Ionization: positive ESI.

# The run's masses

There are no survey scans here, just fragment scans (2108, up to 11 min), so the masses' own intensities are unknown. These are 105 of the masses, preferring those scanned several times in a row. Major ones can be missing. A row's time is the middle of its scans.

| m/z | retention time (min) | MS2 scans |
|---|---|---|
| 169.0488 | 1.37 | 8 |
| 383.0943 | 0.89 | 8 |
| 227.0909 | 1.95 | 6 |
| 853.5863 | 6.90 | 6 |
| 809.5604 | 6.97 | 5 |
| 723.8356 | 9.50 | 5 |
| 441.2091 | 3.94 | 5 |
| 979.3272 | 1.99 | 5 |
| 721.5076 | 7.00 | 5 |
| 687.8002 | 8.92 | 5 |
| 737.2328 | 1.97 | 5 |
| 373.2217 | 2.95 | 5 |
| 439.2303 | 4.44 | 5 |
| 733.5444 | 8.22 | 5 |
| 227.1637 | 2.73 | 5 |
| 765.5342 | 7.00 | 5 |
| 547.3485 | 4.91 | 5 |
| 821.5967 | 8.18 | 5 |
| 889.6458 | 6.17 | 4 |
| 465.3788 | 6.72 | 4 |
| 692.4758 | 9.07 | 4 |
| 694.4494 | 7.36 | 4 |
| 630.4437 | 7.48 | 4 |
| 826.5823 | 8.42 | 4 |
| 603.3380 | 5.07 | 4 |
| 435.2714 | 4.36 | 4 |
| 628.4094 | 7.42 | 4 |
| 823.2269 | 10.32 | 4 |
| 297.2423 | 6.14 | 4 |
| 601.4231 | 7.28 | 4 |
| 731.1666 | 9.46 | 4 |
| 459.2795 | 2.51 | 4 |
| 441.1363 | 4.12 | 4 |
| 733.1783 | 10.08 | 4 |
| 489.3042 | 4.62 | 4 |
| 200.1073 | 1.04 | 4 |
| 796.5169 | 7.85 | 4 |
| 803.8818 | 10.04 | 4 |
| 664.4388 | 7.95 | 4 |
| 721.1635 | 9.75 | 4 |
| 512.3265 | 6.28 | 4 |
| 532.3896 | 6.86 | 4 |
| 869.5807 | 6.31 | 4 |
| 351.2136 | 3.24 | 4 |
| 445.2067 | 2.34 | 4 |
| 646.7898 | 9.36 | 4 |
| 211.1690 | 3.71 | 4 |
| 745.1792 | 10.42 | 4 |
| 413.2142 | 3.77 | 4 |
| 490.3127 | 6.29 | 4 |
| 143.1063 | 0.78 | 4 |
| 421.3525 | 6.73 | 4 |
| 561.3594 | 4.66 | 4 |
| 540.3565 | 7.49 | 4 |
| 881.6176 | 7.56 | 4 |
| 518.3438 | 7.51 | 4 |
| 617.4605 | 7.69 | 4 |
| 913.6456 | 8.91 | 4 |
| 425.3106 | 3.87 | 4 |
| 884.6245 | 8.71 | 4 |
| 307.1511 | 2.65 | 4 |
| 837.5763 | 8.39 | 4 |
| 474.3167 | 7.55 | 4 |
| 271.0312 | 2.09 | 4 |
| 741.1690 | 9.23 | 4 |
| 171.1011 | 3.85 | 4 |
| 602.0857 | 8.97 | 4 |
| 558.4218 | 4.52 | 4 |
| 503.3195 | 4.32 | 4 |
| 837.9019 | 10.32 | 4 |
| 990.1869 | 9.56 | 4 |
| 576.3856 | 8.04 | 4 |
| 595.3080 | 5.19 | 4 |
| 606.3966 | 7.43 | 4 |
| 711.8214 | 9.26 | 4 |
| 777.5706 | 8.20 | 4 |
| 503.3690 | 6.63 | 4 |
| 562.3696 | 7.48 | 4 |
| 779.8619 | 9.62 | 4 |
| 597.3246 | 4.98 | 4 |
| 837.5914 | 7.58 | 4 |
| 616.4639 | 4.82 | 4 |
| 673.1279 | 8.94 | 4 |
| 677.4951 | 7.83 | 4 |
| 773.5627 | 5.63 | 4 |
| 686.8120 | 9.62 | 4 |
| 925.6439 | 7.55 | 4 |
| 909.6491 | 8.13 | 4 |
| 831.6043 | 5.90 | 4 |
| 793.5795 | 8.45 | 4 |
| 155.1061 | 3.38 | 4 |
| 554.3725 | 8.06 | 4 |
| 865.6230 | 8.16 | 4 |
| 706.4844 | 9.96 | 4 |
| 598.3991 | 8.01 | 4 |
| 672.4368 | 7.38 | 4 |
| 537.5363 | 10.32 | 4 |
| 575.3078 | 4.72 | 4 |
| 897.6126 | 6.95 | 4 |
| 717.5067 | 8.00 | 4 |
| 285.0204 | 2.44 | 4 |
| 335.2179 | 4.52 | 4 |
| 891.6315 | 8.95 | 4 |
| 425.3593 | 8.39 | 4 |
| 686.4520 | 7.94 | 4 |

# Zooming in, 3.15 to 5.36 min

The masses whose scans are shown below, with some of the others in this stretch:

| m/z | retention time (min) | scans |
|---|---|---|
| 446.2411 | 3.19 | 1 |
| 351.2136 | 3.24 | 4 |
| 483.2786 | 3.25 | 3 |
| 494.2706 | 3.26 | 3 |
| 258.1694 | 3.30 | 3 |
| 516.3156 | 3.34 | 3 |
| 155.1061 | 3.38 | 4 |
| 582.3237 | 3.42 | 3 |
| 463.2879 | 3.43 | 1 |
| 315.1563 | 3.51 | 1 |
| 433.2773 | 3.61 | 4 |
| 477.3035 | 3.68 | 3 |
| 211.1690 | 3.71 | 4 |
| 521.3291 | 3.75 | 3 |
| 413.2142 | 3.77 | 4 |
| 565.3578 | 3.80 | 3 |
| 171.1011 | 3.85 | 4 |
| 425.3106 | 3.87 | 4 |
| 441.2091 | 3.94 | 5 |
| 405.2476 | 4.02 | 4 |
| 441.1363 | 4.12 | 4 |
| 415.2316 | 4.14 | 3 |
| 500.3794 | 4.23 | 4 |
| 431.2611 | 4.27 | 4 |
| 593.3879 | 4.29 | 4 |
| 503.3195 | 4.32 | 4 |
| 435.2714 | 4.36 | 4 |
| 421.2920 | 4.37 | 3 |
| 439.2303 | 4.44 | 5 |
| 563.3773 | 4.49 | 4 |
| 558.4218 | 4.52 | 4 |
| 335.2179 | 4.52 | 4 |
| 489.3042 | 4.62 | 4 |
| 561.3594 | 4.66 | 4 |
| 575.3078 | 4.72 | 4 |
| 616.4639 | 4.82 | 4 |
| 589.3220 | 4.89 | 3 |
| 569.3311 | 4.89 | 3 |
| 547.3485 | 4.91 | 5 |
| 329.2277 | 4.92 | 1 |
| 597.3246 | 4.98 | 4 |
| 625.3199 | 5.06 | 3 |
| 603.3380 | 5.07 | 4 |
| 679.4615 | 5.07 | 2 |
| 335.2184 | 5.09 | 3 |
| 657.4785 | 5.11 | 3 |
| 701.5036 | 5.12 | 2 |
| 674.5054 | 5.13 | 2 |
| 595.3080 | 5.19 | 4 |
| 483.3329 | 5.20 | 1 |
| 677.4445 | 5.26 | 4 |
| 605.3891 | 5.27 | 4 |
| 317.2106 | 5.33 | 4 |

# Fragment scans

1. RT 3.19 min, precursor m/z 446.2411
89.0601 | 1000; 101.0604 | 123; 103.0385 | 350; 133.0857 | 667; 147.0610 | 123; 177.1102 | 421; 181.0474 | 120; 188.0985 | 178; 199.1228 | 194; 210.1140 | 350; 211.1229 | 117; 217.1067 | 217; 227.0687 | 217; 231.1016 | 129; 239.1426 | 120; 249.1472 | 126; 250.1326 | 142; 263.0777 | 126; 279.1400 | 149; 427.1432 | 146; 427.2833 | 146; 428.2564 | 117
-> Low-mass fragments fit 133.0857 C6H13O3+, 103.0385 C4H7O3+, 89.0601 C4H9O2+.

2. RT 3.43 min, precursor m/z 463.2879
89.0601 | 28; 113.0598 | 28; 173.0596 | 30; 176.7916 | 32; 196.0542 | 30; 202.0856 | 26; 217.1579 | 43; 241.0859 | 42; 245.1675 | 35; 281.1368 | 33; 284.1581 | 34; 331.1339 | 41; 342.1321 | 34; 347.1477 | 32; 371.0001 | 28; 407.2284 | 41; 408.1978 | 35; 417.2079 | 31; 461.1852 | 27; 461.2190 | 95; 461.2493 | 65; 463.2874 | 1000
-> Low-mass fragments fit 113.0598 C6H9O2+, 89.0601 C4H9O2+.

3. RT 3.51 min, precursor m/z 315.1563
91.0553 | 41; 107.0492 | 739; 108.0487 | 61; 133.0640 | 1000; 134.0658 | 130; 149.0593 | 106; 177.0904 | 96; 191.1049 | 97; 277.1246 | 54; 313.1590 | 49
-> Best ion formula, uncertain: C17H24NaO4+. This ion alone may not settle the call. Estimated probability 0.71.

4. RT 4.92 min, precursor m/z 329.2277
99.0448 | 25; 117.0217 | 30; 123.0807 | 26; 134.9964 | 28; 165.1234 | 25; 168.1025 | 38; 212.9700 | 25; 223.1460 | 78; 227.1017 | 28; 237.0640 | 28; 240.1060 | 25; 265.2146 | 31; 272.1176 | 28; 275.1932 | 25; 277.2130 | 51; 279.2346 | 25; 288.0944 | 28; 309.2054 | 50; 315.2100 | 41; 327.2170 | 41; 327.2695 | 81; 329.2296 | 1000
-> Low-mass fragments fit 165.1234 C6H17N2O3+, 123.0807 C8H11O+.

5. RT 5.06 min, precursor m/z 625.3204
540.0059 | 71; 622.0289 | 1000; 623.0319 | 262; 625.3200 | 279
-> Best ion formula, uncertain: C30H50NaO12+. This ion alone may not settle the call. Some main peaks are unassigned, so the spectrum may be mixed.

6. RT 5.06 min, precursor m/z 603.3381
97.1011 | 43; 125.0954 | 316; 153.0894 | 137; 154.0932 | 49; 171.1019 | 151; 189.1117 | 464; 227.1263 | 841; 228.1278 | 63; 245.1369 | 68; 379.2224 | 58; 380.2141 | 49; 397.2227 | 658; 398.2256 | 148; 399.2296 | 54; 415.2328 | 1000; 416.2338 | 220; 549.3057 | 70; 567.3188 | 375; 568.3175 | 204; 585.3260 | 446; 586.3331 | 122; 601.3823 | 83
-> Losses from the precursor: H2O to 585.3260. Best ion formula, uncertain: C30H51O12+.

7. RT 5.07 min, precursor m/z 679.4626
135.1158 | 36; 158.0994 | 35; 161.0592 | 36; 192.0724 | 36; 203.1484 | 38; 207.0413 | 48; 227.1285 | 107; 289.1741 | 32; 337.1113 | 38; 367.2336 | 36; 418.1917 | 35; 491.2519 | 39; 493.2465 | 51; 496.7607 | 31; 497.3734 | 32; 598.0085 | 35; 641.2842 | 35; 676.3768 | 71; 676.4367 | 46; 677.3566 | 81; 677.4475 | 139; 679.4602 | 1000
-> Best ion formula, uncertain: C33H68NaO12+. This ion alone may not settle the call.

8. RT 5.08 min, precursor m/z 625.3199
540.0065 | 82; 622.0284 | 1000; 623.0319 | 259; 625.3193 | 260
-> Best ion formula, uncertain: C30H50NaO12+. This ion alone may not settle the call. Some main peaks are unassigned, so the spectrum may be mixed.

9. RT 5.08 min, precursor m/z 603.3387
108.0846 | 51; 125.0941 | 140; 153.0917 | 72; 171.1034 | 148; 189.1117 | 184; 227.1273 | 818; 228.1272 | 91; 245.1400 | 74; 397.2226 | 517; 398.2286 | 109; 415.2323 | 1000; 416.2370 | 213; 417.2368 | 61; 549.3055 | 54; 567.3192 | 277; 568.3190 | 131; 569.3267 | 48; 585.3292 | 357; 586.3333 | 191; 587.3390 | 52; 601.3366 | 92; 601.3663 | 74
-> Losses from the precursor: H2O to 585.3292. Best ion formula, uncertain: C30H51O12+. This ion alone may not settle the call. Estimated probability 0.80.

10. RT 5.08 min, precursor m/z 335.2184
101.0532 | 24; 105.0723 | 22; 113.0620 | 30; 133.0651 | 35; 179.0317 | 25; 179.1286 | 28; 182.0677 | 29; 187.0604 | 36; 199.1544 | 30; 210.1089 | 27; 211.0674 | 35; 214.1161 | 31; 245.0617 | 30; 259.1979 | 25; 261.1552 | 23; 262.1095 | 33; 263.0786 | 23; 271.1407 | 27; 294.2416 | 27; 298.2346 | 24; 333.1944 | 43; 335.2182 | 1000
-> Best ion formula, uncertain: C18H32NaO4+. This scan alone may not settle the call.

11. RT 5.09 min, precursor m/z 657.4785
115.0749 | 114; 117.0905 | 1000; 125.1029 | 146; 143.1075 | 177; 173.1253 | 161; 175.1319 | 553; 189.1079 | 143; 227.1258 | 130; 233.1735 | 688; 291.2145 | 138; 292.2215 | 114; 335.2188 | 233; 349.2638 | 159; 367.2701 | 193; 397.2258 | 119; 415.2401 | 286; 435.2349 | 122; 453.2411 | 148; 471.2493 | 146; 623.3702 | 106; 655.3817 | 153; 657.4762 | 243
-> Fragment formulas: 233.1735 C12H25O4+, 175.1319 C9H19O3+, 117.0905 C6H13O2+. [M+H]+ of C33H68O12, probably PPG (11), CC(O)COC(C)COC(C)COC(C)COC(C)COC(C)COC(C)COC(C)COC(C)COC(C)COC(C)CO.

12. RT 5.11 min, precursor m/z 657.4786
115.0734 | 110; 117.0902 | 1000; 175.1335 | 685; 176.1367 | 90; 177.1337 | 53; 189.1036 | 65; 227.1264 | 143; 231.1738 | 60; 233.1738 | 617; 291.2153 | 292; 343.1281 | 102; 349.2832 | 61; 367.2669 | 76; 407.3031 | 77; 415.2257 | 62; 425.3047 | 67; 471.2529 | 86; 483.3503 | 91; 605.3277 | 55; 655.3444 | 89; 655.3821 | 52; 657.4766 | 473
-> Assigned product ions: 483.3503 C24H51O9+, 291.2153 C15H31O5+, 233.1738 C12H25O4+, 227.1264 C12H19O4+, 175.1335 C9H19O3+, 117.0902 C6H13O2+. [M+H]+ of C33H68O12, probably PPG (11), CC(O)COC(C)COC(C)COC(C)COC(C)COC(C)COC(C)COC(C)COC(C)COC(C)COC(C)CO. Estimated probability 0.79.
Structure candidates for C33H68O12 [M+H]+, most likely first:
- PPG (11), CC(O)COC(C)COC(C)COC(C)COC(C)COC(C)COC(C)COC(C)COC(C)COC(C)COC(C)CO 79%
- other 21%

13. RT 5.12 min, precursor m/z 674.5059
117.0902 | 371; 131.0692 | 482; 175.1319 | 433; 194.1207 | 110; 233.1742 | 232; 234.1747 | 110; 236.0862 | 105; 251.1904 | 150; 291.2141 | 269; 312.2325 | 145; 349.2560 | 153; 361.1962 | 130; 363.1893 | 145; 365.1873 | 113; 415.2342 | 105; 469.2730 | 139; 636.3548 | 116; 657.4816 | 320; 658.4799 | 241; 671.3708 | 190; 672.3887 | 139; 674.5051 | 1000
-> Elutes with scan 11, and together they fit one molecule, C33H68O12, as [M+H]+ there and [M+NH4]+ here. The ion is then C33H72NO12+.

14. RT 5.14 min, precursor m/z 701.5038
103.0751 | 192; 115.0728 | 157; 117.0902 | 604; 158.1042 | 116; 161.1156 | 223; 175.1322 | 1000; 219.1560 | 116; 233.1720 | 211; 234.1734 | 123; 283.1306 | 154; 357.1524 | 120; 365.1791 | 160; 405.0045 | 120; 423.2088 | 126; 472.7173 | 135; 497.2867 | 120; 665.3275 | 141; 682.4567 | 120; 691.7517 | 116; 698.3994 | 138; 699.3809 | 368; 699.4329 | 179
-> Best ion formula, uncertain: C35H73O13+.

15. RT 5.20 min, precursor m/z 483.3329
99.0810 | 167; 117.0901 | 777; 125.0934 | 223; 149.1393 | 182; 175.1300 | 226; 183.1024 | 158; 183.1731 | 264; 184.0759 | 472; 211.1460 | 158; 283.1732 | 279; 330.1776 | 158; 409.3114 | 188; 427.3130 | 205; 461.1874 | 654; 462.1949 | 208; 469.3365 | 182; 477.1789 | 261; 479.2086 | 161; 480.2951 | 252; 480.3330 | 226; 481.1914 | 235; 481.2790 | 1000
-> Low-mass fragments fit 149.1393 C5H17N4O+, 99.0810 C6H11O+.

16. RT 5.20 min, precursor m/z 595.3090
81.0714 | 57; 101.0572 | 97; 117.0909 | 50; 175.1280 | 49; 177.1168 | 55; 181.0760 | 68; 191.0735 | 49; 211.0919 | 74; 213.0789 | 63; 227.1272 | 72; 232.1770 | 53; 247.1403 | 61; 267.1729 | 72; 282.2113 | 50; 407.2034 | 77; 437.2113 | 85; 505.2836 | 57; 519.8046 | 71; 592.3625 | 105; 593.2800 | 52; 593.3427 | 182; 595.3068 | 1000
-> Best ion formula, uncertain: C30H44N4NaO7+. This ion alone may not settle the call. Estimated probability 0.66.

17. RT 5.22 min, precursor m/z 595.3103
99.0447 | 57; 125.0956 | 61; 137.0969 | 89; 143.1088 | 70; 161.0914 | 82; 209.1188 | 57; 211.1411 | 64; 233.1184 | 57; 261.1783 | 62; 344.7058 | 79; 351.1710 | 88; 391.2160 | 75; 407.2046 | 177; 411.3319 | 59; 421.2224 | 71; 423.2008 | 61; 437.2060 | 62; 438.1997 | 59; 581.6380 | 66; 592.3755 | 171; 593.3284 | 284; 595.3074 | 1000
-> Best ion formula, uncertain: C30H44N4NaO7+. This ion alone may not settle the call. Estimated probability 0.69.

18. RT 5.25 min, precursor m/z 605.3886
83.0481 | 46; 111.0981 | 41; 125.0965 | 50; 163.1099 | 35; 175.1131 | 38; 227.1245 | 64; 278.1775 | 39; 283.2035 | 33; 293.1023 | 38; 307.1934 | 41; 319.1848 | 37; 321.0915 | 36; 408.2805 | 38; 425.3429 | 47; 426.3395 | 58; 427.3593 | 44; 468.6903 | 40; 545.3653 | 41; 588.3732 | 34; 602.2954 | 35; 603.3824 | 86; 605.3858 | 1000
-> Losses from the precursor: C2H4O2 to 545.3653. Best ion formula, uncertain: C29H58NaO11+. This ion alone may not settle the call.

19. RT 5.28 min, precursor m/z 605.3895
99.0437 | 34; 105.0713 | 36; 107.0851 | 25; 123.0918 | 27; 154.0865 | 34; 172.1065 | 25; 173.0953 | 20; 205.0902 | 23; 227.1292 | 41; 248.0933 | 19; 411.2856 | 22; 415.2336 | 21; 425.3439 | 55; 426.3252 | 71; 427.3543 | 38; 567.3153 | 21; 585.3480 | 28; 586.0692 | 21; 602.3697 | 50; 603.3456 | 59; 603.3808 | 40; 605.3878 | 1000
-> Best ion formula, uncertain: C29H58NaO11+. This ion alone may not settle the call.

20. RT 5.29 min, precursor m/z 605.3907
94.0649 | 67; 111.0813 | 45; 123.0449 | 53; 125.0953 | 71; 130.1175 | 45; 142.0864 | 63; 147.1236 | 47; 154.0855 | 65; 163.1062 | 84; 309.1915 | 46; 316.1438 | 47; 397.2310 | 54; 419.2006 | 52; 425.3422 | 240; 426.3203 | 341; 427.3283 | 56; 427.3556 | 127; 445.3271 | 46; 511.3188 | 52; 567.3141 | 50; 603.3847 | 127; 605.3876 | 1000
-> Low-mass fragments fit 147.1236 C5H15N4O+, 142.0864 C7H12NO2+, 94.0649 C6H8N+.

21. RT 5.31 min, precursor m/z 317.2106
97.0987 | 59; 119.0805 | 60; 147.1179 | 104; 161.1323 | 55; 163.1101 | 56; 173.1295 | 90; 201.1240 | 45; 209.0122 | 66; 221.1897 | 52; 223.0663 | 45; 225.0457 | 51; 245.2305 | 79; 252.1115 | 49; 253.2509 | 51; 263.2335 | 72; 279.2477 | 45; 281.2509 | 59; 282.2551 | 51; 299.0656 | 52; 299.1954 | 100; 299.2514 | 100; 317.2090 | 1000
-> Best ion formula, uncertain: C20H29O3+.

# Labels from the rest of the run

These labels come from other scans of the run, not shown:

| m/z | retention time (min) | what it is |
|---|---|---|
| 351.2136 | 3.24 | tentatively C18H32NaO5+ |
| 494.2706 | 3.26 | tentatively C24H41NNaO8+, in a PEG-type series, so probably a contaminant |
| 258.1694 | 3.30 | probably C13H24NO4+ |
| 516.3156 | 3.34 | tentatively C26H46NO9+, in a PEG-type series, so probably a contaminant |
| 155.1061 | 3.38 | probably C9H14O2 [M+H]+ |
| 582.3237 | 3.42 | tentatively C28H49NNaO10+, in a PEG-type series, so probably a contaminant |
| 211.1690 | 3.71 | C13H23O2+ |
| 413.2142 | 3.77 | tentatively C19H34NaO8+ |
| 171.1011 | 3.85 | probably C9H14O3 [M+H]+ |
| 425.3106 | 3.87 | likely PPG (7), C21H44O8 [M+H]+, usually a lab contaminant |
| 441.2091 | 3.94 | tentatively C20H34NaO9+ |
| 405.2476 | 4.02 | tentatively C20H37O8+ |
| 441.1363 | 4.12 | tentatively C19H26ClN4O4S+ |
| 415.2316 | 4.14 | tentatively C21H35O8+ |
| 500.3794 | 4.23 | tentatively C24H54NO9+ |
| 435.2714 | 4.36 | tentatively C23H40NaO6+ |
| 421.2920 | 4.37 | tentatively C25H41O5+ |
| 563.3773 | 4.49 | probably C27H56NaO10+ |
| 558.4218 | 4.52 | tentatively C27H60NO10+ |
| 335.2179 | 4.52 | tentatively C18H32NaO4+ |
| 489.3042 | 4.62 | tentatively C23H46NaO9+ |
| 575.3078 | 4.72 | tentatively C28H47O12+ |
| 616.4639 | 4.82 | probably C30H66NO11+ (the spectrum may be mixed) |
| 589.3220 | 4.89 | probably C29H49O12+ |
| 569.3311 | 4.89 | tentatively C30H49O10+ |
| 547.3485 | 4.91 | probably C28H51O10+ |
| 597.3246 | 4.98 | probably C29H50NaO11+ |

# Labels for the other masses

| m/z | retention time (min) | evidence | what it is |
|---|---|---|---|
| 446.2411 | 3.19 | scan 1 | unassigned |
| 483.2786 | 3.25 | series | likely an ethoxylated polymer, in a series 44.026 Da apart in neutral mass |
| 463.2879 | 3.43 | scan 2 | unassigned |
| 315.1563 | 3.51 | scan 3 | tentatively C17H24NaO4+ |
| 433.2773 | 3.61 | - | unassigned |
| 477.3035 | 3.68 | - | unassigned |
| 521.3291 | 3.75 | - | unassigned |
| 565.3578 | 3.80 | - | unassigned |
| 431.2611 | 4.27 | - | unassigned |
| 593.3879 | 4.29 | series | likely an ethoxylated polymer, in a series 44.026 Da apart in neutral mass |
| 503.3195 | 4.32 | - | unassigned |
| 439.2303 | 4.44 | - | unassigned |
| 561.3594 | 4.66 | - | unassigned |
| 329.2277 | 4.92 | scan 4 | unassigned |
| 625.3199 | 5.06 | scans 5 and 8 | tentatively C30H50NaO12+ (the spectrum may be mixed) |
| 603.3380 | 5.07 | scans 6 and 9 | tentatively C30H51O12+ |
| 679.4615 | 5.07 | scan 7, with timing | probably [M+Na]+ of the molecule that gives 657.4785 (likely PPG (11)), usually a lab contaminant |
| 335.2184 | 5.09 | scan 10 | tentatively C18H32NaO4+ |
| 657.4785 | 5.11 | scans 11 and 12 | likely PPG (11), C33H68O12 [M+H]+, usually a lab contaminant |
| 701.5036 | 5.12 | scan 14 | tentatively C35H73O13+ |
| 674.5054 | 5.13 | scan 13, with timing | probably [M+NH4]+ of the molecule that gives 657.4785 (likely PPG (11)), usually a lab contaminant |
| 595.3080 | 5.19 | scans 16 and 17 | tentatively C30H44N4NaO7+ |
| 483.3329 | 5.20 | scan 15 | unassigned |
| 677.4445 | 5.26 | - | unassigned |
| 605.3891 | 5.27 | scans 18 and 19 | tentatively C29H58NaO11+ |
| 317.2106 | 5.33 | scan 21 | tentatively C20H29O3+ |

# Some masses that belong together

- At 5.11 min, 3 masses probably come from one molecule, likely PPG (11) (C33H68O12), usually a lab contaminant: 657.4785 [M+H]+, 679.4615 [M+Na]+ and 674.5054 [M+NH4]+.